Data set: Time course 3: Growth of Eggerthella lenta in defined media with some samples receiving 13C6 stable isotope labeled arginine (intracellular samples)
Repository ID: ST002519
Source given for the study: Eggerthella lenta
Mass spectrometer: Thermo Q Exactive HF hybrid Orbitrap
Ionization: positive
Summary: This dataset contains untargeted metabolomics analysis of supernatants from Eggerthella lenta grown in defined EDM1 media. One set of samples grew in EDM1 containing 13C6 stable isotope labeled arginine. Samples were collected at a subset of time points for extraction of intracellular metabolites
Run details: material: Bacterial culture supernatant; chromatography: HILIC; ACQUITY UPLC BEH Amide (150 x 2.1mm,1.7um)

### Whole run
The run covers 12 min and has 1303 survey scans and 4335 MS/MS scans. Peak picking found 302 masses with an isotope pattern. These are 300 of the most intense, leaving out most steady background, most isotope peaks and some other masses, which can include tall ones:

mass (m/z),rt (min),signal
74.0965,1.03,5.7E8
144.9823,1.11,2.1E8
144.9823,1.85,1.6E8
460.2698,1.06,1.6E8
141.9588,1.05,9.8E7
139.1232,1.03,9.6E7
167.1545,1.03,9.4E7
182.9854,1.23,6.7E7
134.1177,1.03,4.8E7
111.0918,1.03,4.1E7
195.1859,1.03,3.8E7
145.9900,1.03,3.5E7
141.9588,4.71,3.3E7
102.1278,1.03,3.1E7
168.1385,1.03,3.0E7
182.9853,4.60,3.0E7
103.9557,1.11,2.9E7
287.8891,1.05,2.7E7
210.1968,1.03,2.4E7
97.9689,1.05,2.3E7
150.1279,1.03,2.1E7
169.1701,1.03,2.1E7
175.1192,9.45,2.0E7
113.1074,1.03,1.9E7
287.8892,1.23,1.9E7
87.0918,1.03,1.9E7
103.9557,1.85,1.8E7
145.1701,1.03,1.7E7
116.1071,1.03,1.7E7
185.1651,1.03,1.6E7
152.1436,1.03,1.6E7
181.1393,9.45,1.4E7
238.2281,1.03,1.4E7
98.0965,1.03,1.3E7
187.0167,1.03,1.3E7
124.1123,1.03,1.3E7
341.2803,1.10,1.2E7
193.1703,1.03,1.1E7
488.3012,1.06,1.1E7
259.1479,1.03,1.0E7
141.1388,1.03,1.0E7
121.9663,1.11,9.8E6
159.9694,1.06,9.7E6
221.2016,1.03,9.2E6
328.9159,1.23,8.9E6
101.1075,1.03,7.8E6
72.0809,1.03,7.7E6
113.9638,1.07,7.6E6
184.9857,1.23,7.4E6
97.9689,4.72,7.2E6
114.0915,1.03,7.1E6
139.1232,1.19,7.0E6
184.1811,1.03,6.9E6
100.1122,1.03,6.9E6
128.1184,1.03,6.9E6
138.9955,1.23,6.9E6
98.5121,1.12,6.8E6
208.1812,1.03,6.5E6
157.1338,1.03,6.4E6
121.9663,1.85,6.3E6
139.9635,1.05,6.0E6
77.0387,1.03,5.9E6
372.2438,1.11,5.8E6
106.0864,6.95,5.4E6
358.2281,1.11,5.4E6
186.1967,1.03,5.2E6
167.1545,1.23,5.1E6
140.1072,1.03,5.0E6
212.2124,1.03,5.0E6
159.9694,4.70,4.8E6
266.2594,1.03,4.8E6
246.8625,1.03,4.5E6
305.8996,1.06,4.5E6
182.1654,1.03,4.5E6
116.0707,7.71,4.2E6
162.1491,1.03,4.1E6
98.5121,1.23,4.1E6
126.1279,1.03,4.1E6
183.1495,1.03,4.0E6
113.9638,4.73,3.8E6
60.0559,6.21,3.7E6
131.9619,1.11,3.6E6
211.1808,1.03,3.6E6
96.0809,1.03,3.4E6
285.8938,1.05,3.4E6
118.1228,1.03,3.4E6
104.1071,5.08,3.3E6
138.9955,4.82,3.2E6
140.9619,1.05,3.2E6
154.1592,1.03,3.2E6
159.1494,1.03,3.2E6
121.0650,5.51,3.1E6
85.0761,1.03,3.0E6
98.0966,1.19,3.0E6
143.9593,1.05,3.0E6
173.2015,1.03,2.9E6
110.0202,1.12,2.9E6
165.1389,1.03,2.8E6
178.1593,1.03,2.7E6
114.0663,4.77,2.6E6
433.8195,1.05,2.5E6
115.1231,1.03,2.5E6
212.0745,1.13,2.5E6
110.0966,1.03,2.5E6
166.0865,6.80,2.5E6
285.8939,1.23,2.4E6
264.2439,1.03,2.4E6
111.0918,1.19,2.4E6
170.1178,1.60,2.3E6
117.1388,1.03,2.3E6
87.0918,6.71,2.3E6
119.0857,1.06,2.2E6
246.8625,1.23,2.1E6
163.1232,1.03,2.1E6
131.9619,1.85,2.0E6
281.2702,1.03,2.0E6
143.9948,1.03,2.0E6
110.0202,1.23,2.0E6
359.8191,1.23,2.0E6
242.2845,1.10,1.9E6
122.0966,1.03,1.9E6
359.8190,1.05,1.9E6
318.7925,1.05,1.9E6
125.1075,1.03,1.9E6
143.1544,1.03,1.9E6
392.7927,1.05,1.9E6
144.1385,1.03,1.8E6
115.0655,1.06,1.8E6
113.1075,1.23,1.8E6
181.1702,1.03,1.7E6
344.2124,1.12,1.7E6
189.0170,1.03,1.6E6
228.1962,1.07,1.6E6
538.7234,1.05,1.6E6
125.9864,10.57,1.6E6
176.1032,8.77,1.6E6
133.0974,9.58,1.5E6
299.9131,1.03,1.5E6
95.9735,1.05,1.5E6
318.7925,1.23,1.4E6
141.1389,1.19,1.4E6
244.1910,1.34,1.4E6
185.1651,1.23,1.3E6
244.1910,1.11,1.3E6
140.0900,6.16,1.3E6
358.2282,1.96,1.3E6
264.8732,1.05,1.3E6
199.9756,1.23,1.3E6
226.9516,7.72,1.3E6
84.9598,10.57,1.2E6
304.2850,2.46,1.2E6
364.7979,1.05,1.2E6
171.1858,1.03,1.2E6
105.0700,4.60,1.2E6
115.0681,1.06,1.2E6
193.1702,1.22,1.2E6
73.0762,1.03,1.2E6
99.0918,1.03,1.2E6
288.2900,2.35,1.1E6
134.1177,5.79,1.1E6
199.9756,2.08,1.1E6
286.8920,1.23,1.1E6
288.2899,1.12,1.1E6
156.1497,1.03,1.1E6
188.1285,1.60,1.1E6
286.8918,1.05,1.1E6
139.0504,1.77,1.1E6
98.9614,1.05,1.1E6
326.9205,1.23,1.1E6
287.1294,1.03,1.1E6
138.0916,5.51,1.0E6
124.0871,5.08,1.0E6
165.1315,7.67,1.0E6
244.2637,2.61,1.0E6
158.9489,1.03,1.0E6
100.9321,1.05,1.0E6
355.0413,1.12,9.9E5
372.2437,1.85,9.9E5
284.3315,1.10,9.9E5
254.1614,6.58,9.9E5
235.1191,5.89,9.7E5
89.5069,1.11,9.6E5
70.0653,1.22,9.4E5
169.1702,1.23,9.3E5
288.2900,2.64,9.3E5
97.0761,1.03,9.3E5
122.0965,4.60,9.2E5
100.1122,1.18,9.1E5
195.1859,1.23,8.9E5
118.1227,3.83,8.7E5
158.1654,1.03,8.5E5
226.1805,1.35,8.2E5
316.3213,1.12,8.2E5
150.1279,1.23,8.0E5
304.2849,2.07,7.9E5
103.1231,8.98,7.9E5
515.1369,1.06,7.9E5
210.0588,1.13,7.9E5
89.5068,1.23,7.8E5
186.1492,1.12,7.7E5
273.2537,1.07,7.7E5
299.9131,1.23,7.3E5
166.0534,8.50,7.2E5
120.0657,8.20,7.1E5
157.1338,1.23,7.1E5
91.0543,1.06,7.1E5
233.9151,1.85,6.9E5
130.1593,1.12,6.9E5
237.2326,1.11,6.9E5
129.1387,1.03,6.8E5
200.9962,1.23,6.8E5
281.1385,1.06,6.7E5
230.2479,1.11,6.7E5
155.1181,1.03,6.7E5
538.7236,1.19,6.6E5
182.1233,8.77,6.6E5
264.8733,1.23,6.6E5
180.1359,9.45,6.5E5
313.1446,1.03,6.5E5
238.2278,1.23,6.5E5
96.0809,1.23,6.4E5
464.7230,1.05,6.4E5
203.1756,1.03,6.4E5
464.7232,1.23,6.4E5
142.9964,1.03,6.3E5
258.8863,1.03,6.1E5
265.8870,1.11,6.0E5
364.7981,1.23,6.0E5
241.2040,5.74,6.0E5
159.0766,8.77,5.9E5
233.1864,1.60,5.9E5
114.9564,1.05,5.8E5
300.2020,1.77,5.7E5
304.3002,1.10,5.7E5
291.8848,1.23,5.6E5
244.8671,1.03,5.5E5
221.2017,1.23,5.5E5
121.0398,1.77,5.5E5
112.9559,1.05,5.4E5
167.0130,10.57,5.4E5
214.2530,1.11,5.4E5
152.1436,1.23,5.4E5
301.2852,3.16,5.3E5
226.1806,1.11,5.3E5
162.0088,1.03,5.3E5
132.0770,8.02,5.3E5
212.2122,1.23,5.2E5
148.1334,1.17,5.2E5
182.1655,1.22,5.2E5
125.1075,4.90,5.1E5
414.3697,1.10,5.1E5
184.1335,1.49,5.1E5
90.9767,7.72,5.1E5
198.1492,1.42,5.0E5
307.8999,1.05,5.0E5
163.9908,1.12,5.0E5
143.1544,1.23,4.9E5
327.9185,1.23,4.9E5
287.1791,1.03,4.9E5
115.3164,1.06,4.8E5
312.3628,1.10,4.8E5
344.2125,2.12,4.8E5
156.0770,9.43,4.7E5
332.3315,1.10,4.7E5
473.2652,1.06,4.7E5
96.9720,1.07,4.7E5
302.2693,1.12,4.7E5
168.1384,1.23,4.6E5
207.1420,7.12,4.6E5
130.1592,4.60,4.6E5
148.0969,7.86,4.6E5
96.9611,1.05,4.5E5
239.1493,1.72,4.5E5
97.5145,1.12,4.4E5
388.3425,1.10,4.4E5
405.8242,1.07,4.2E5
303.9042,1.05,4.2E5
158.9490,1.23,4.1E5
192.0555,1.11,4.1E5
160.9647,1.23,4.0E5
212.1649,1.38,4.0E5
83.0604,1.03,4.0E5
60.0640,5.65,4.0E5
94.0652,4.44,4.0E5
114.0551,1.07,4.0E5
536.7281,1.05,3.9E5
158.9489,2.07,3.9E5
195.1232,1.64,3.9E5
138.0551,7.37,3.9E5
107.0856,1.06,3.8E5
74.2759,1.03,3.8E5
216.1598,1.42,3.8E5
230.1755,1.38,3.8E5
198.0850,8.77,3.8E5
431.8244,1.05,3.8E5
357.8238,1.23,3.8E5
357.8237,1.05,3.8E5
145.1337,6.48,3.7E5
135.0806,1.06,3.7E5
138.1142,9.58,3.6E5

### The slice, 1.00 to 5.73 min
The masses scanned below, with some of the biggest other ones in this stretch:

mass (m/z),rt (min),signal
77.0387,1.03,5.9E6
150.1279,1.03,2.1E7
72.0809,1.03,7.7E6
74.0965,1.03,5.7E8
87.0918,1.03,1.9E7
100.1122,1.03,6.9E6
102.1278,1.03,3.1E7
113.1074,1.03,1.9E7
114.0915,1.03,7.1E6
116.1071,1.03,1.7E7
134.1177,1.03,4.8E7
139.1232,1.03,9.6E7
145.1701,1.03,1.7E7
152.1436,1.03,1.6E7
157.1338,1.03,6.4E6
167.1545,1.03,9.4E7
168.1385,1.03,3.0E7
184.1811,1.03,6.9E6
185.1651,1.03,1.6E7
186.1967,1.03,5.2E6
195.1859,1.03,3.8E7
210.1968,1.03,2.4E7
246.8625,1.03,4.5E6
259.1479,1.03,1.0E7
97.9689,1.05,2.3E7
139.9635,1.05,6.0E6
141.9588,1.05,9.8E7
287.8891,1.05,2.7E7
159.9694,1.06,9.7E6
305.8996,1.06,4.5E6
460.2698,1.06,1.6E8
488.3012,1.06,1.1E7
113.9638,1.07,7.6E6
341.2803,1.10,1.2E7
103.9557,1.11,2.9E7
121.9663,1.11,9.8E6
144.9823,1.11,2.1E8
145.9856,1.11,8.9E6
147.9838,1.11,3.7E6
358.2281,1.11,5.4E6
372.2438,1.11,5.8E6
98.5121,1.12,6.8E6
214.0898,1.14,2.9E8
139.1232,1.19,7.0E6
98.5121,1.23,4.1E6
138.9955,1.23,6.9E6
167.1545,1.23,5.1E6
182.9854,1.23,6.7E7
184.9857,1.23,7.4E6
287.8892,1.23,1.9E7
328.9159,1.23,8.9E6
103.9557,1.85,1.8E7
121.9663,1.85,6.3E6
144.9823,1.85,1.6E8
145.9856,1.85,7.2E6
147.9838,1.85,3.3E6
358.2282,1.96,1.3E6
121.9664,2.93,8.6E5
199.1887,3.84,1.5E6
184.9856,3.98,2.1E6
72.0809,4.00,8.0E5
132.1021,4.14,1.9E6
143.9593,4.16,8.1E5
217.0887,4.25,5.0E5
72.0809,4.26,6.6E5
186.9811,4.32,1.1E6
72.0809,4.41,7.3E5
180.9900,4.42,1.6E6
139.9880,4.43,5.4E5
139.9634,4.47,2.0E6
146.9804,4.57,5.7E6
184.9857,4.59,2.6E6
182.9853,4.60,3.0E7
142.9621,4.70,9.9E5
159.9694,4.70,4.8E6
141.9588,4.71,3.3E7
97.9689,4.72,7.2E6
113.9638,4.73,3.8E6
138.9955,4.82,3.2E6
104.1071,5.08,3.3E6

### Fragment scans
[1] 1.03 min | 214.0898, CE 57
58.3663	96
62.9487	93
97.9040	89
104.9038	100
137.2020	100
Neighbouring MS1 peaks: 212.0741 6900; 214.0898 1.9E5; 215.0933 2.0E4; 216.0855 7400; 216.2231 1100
Ion formula probably C10H16NO2S+. Some main peaks are unassigned, so the spectrum may be mixed.

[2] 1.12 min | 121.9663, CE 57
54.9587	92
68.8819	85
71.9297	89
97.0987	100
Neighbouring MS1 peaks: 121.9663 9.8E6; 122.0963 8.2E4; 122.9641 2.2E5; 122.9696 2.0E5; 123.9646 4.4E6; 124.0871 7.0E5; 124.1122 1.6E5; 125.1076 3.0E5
Likely inorganic or metal-containing ion.

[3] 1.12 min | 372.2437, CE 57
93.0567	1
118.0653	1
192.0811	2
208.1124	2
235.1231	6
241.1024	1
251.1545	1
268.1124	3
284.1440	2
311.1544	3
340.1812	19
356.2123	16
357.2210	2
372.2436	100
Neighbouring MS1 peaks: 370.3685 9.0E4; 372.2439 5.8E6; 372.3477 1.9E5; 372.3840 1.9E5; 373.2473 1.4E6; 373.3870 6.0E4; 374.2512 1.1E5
Ion formula C25H30N3+; adduct and structure open.
Peaks: 118.0653 = C8H8N+; 192.0811 = C14H10N+; 208.1124 = C15H14N+; 235.1231 = C16H15N2+; 241.1024 = C19H13+; 251.1545 = C17H19N2+; 284.1440 = C21H18N+; 356.2123 = C24H26N3+; 372.2436 = precursor

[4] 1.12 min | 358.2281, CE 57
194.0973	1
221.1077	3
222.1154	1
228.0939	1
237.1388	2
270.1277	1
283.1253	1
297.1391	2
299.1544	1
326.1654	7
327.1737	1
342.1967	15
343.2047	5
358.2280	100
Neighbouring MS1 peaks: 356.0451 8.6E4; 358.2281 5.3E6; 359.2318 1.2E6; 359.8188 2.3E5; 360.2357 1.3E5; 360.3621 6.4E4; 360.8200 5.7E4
[M]+ of C24H28N3; a weak lead is CNc1ccc(C(=C2C=CC(=[N+](C)C)C=C2)c2ccc(N(C)C)cc2)cc1 or something close to it. Class: Benzene and substituted derivatives.
Ranked candidates: 0.30 CNc1ccc(C(=C2C=CC(=[N+](C)C)C=C2)c2ccc(N(C)C)cc2)cc1 as [M]+; 0.03 CNc1ccc(C(O)(c2ccc(N(C)C)cc2)c2ccc(N(C)C)cc2)cc1 as [M+H-H2O]+; 0.03 CCNc1ccc(C(=C2C=CC(=NC)C=C2)c2ccc(N(C)C)cc2)cc1 as [M+H]+; 0.64 other
Peaks: 194.0973 = C14H12N+; 221.1077 = C15H13N2+; 237.1388 = C16H17N2+; 270.1277 = C20H16N+; 299.1544 = C21H19N2+; 342.1967 = C23H24N3+; 343.2047 = C23H25N3+•; 358.2280 = precursor

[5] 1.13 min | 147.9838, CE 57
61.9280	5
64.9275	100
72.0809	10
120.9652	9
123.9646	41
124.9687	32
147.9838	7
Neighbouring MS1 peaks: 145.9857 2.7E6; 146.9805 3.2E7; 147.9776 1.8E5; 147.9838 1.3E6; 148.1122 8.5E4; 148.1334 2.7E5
Likely inorganic or metal-containing ion.

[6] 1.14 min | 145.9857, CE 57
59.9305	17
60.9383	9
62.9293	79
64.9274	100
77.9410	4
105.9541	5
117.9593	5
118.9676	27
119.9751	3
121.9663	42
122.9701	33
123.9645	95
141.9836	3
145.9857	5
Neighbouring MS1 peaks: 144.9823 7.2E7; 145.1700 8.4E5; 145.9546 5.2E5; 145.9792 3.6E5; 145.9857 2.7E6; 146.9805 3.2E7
Likely inorganic or metal-containing ion.

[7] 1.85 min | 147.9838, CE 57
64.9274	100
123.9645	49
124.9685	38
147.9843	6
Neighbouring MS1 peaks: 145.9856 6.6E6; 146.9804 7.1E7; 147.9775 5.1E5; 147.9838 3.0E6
Likely inorganic or metal-containing ion.

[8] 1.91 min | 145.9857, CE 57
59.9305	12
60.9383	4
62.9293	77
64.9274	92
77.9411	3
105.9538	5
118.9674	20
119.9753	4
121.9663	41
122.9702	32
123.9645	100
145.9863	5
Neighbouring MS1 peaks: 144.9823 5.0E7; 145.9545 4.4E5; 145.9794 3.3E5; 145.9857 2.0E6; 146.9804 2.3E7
Likely inorganic or metal-containing ion.

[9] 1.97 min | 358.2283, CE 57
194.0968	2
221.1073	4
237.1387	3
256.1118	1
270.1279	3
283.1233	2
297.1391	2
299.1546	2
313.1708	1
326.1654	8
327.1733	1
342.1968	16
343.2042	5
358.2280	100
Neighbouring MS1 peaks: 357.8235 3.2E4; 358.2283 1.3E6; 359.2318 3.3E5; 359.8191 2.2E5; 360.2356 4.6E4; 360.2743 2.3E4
[M]+ of C24H28N3; a weak lead is CNc1ccc(C(=C2C=CC(=[N+](C)C)C=C2)c2ccc(N(C)C)cc2)cc1 or something close to it.
Ranked candidates: 0.30 CNc1ccc(C(=C2C=CC(=[N+](C)C)C=C2)c2ccc(N(C)C)cc2)cc1 as [M]+; 0.03 CNc1ccc(C(O)(c2ccc(N(C)C)cc2)c2ccc(N(C)C)cc2)cc1 as [M+H-H2O]+; 0.03 CCNc1ccc(C(=C2C=CC(=NC)C=C2)c2ccc(N(C)C)cc2)cc1 as [M+H]+; 0.64 other
Peaks: 194.0968 = C14H12N+; 221.1073 = C15H13N2+; 237.1387 = C16H17N2+; 256.1118 = C19H14N+; 270.1279 = C20H16N+; 299.1546 = C21H19N2+; 313.1708 = C22H21N2+; 342.1968 = C23H24N3+; 343.2042 = C23H25N3+•; 358.2280 = precursor

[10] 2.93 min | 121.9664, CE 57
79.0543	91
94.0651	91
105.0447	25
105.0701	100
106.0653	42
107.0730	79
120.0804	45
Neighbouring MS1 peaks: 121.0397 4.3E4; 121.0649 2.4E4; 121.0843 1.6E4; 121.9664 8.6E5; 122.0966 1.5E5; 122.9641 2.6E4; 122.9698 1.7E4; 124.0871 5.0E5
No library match. Formula: undetermined.

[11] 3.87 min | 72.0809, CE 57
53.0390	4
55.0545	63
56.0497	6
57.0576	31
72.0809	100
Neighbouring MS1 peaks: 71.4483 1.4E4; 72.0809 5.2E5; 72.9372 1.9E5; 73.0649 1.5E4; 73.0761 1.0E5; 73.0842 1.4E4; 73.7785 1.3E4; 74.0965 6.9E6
C4H10N+; most likely C4H9N as [M+H]+. No structure assigned.
Ranked candidates: 0.24 Pyrrolidine, C1CCNC1 as [M+H]+; 0.05 1-amino-2-methylpropan-2-ol, CC(C)(O)CN as [M+H-H2O]+; 0.71 other
Peaks: 55.0545 = C4H7+; 56.0497 = C3H6N+; 72.0809 = precursor

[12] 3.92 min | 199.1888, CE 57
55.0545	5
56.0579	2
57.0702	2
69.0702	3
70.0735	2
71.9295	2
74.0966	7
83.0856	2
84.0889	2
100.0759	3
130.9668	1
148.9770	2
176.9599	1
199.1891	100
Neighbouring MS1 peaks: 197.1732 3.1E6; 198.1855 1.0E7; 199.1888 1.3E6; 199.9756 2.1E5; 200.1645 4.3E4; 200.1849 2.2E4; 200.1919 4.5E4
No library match. Formula: undetermined. Fragments with one fitting formula: 74.0966 C4H12N+.

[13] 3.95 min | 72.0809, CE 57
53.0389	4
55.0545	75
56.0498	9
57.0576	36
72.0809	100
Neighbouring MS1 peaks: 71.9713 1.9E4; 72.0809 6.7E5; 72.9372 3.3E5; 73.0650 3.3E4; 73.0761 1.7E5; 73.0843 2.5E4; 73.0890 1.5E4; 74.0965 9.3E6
C4H10N+; most likely C4H9N as [M+H]+. No structure assigned.
Ranked candidates: 0.24 Pyrrolidine, C1CCNC1 as [M+H]+; 0.05 1-amino-2-methylpropan-2-ol, CC(C)(O)CN as [M+H-H2O]+; 0.71 other
Peaks: 55.0545 = C4H7+; 56.0498 = C3H6N+; 72.0809 = precursor

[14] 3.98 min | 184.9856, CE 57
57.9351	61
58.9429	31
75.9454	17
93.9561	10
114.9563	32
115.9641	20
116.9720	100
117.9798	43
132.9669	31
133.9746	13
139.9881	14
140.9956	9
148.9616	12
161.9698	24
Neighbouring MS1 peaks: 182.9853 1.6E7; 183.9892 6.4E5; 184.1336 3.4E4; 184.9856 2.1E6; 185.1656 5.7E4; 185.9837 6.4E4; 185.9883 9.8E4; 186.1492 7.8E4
Likely inorganic or metal-containing ion.

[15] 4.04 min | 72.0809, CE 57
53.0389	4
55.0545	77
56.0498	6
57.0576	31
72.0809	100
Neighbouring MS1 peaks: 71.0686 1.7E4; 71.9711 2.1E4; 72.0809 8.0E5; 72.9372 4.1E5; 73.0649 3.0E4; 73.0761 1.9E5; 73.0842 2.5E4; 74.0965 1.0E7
C4H10N+; most likely C4H9N as [M+H]+. No structure assigned.
Ranked candidates: 0.25 Pyrrolidine, C1CCNC1 as [M+H]+; 0.05 1-amino-2-methylpropan-2-ol, CC(C)(O)CN as [M+H-H2O]+; 0.70 other
Peaks: 55.0545 = C4H7+; 56.0498 = C3H6N+; 72.0809 = precursor

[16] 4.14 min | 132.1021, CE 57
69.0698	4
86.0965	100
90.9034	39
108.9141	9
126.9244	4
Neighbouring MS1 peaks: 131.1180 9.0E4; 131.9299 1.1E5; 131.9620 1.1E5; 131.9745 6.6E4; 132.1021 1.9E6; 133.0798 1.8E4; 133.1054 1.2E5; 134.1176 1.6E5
[M+H]+ of C6H13NO2; a weak lead is Leucine, CC(C)CC(N)C(=O)O or something close to it.
Peaks: 86.0965 = C5H12N+

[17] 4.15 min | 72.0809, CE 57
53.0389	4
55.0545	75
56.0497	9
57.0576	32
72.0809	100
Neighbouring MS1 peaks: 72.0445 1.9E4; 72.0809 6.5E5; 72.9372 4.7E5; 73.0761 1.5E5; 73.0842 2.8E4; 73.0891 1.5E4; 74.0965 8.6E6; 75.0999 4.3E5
C4H10N+; most likely C4H9N as [M+H]+. No structure assigned.
Ranked candidates: 0.24 Pyrrolidine, C1CCNC1 as [M+H]+; 0.05 1-amino-2-methylpropan-2-ol, CC(C)(O)CN as [M+H-H2O]+; 0.71 other
Peaks: 55.0545 = C4H7+; 56.0497 = C3H6N+; 72.0809 = precursor

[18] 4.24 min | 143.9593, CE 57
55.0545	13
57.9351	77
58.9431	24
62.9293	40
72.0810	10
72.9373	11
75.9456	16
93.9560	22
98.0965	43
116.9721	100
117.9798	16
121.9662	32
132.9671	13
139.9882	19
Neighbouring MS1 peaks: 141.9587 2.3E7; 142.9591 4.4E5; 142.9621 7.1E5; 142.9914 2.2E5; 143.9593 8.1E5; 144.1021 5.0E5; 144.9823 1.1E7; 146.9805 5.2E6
Likely inorganic or metal-containing ion.

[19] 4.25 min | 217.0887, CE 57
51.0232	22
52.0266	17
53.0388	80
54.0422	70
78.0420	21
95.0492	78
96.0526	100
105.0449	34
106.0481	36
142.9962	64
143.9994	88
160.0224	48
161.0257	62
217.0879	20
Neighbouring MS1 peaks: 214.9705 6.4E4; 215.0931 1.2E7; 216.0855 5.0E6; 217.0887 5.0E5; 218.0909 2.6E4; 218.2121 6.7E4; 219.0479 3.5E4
Probably not a sample metabolite as such: magnesium adduct ion, MgC4H16N3O4Na+.

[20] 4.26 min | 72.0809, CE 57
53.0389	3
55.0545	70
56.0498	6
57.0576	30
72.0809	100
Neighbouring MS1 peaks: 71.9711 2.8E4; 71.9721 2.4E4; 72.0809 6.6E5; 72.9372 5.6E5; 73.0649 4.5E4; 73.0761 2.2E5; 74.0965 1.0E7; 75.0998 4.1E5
C4H10N+; most likely C4H9N as [M+H]+. No structure assigned.
Ranked candidates: 0.25 Pyrrolidine, C1CCNC1 as [M+H]+; 0.05 1-amino-2-methylpropan-2-ol, CC(C)(O)CN as [M+H-H2O]+; 0.70 other
Peaks: 55.0545 = C4H7+; 56.0498 = C3H6N+; 72.0809 = precursor

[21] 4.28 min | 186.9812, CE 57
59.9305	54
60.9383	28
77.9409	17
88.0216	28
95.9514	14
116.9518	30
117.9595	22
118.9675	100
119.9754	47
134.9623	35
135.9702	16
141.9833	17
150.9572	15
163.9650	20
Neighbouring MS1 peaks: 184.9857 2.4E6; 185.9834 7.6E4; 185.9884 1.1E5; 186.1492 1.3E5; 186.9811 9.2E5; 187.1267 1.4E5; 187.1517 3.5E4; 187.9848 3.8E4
Likely inorganic or metal-containing ion.

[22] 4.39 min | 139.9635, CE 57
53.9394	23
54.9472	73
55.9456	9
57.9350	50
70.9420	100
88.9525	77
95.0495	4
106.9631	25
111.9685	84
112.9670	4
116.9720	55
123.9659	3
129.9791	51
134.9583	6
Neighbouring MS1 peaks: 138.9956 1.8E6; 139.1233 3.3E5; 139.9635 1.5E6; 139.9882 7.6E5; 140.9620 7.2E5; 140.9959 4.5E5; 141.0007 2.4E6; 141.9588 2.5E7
Likely inorganic or metal-containing ion.

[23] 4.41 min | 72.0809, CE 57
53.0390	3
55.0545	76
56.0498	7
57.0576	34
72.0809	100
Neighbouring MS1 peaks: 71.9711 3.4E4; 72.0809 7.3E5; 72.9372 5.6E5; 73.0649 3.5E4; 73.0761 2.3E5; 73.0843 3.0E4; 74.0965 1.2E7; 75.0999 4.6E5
C4H10N+; most likely C4H9N as [M+H]+. No structure assigned.
Ranked candidates: 0.25 Pyrrolidine, C1CCNC1 as [M+H]+; 0.05 1-amino-2-methylpropan-2-ol, CC(C)(O)CN as [M+H-H2O]+; 0.70 other
Peaks: 55.0545 = C4H7+; 56.0498 = C3H6N+; 72.0809 = precursor

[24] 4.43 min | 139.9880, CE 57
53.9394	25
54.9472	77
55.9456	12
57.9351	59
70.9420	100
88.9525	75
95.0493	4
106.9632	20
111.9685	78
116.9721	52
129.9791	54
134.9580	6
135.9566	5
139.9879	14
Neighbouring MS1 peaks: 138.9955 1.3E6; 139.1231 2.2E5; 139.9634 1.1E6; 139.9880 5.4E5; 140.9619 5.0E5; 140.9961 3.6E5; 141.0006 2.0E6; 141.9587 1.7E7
Likely inorganic or metal-containing ion. The spectrum may be mixed.

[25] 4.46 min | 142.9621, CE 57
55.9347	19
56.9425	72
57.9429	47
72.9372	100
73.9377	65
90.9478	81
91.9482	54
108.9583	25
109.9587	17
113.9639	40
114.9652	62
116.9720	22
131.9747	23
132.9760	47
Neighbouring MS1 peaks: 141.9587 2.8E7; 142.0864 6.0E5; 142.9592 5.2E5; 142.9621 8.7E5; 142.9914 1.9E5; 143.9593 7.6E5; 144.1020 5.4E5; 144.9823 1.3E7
Likely inorganic or metal-containing ion. The spectrum may be mixed.

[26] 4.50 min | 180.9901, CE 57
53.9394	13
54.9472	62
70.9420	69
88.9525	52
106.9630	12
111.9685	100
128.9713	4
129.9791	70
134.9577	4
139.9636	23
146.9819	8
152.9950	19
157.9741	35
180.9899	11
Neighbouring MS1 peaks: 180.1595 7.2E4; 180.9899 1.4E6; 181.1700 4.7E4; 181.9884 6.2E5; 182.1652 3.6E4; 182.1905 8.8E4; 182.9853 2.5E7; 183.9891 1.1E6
Likely inorganic or metal-containing ion.

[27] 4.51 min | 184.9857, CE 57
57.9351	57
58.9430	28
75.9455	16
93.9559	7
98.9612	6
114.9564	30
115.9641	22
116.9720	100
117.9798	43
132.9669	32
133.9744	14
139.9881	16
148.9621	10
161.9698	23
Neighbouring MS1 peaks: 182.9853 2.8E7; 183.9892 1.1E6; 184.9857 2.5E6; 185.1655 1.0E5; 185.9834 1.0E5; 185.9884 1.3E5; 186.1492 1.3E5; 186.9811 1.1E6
Likely inorganic or metal-containing ion.

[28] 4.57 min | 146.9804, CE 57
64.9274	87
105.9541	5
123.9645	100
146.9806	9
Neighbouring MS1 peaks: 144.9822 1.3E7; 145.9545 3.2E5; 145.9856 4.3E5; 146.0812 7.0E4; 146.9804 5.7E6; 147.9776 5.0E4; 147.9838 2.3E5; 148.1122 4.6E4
Likely inorganic or metal-containing ion.

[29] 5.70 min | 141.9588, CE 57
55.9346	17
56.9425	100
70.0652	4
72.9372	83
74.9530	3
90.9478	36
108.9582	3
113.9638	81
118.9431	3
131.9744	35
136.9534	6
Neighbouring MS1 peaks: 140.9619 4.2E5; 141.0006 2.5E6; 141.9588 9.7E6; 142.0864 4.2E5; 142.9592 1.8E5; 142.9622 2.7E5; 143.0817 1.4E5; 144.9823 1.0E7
Likely inorganic or metal-containing ion.

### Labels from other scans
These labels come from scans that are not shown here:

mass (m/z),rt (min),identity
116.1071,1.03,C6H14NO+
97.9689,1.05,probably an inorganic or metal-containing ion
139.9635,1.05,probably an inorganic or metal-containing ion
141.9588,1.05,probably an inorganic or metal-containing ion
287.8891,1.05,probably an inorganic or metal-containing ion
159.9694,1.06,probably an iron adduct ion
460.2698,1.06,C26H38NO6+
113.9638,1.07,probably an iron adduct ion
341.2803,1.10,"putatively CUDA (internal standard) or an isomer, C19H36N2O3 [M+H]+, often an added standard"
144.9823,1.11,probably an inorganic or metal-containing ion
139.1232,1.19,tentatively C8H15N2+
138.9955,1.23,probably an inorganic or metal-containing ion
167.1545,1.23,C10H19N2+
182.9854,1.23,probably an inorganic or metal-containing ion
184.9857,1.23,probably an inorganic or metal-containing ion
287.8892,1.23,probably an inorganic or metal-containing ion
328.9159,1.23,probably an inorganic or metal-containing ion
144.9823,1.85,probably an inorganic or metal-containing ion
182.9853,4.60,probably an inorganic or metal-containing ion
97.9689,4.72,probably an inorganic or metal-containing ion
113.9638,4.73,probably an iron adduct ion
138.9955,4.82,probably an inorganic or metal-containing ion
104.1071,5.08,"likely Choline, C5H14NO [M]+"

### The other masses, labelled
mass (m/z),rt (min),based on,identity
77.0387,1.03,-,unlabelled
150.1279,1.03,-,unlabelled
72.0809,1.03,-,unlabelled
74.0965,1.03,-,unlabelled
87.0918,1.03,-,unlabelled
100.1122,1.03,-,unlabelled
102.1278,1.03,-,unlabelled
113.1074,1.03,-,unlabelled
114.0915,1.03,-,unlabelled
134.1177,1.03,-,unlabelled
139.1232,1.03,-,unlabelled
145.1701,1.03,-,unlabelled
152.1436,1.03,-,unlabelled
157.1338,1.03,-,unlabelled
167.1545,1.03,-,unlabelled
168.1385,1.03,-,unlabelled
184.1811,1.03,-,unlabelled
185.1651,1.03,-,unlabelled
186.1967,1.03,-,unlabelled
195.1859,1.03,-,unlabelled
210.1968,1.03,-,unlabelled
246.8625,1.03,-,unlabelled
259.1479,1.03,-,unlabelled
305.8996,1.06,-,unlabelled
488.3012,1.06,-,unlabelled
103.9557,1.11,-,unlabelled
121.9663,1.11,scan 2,probably an inorganic or metal-containing ion
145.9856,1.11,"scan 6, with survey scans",probably an isotope peak of 144.9823
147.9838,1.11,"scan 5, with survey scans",probably an isotope peak of 144.9823
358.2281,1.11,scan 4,"tentatively CNc1ccc(C(=C2C=CC(=[N+](C)C)C=C2)c2ccc(N(C)C)cc2)cc1 or an isomer, C24H28N3 [M]+, usually a lab contaminant"
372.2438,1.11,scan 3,C25H30N3+
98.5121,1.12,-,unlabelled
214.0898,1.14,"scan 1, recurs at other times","tentatively C10H16NO2S+ (the spectrum may be mixed) (perhaps background, or a peak's tail)"
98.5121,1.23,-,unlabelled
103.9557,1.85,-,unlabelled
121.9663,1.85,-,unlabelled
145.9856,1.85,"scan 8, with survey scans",probably an isotope peak of 144.9823
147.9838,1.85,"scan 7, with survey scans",probably an isotope peak of 144.9823
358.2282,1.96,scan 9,"tentatively CNc1ccc(C(=C2C=CC(=[N+](C)C)C=C2)c2ccc(N(C)C)cc2)cc1 or an isomer, C24H28N3 [M]+, usually a lab contaminant"
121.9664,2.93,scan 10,unlabelled
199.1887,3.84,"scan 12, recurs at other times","unlabelled (perhaps background, or a peak's tail)"
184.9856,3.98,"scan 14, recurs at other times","probably an inorganic or metal-containing ion (perhaps background, or a peak's tail)"
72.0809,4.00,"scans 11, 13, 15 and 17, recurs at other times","probably C4H9N [M+H]+ (perhaps background, or a peak's tail)"
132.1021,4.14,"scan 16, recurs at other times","tentatively Leucine or an isomer, C6H13NO2 [M+H]+ (perhaps background, or a peak's tail)"
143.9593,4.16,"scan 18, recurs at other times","probably an inorganic or metal-containing ion (perhaps background, or a peak's tail)"
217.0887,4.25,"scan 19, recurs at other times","probably a magnesium adduct ion (perhaps background, or a peak's tail)"
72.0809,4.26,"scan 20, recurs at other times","probably C4H9N [M+H]+ (perhaps background, or a peak's tail)"
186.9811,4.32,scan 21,probably an inorganic or metal-containing ion
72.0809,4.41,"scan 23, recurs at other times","probably C4H9N [M+H]+ (perhaps background, or a peak's tail)"
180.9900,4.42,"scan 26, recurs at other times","probably an inorganic or metal-containing ion (perhaps background, or a peak's tail)"
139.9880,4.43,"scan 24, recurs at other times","probably an inorganic or metal-containing ion (perhaps background, or a peak's tail)"
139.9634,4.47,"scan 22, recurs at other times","probably an inorganic or metal-containing ion (perhaps background, or a peak's tail)"
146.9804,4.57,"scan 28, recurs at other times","probably an inorganic or metal-containing ion (perhaps background, or a peak's tail)"
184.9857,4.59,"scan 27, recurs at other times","probably an inorganic or metal-containing ion (perhaps background, or a peak's tail)"
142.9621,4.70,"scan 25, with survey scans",probably an isotope peak of 141.9588
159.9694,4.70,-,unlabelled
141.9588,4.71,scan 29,probably an inorganic or metal-containing ion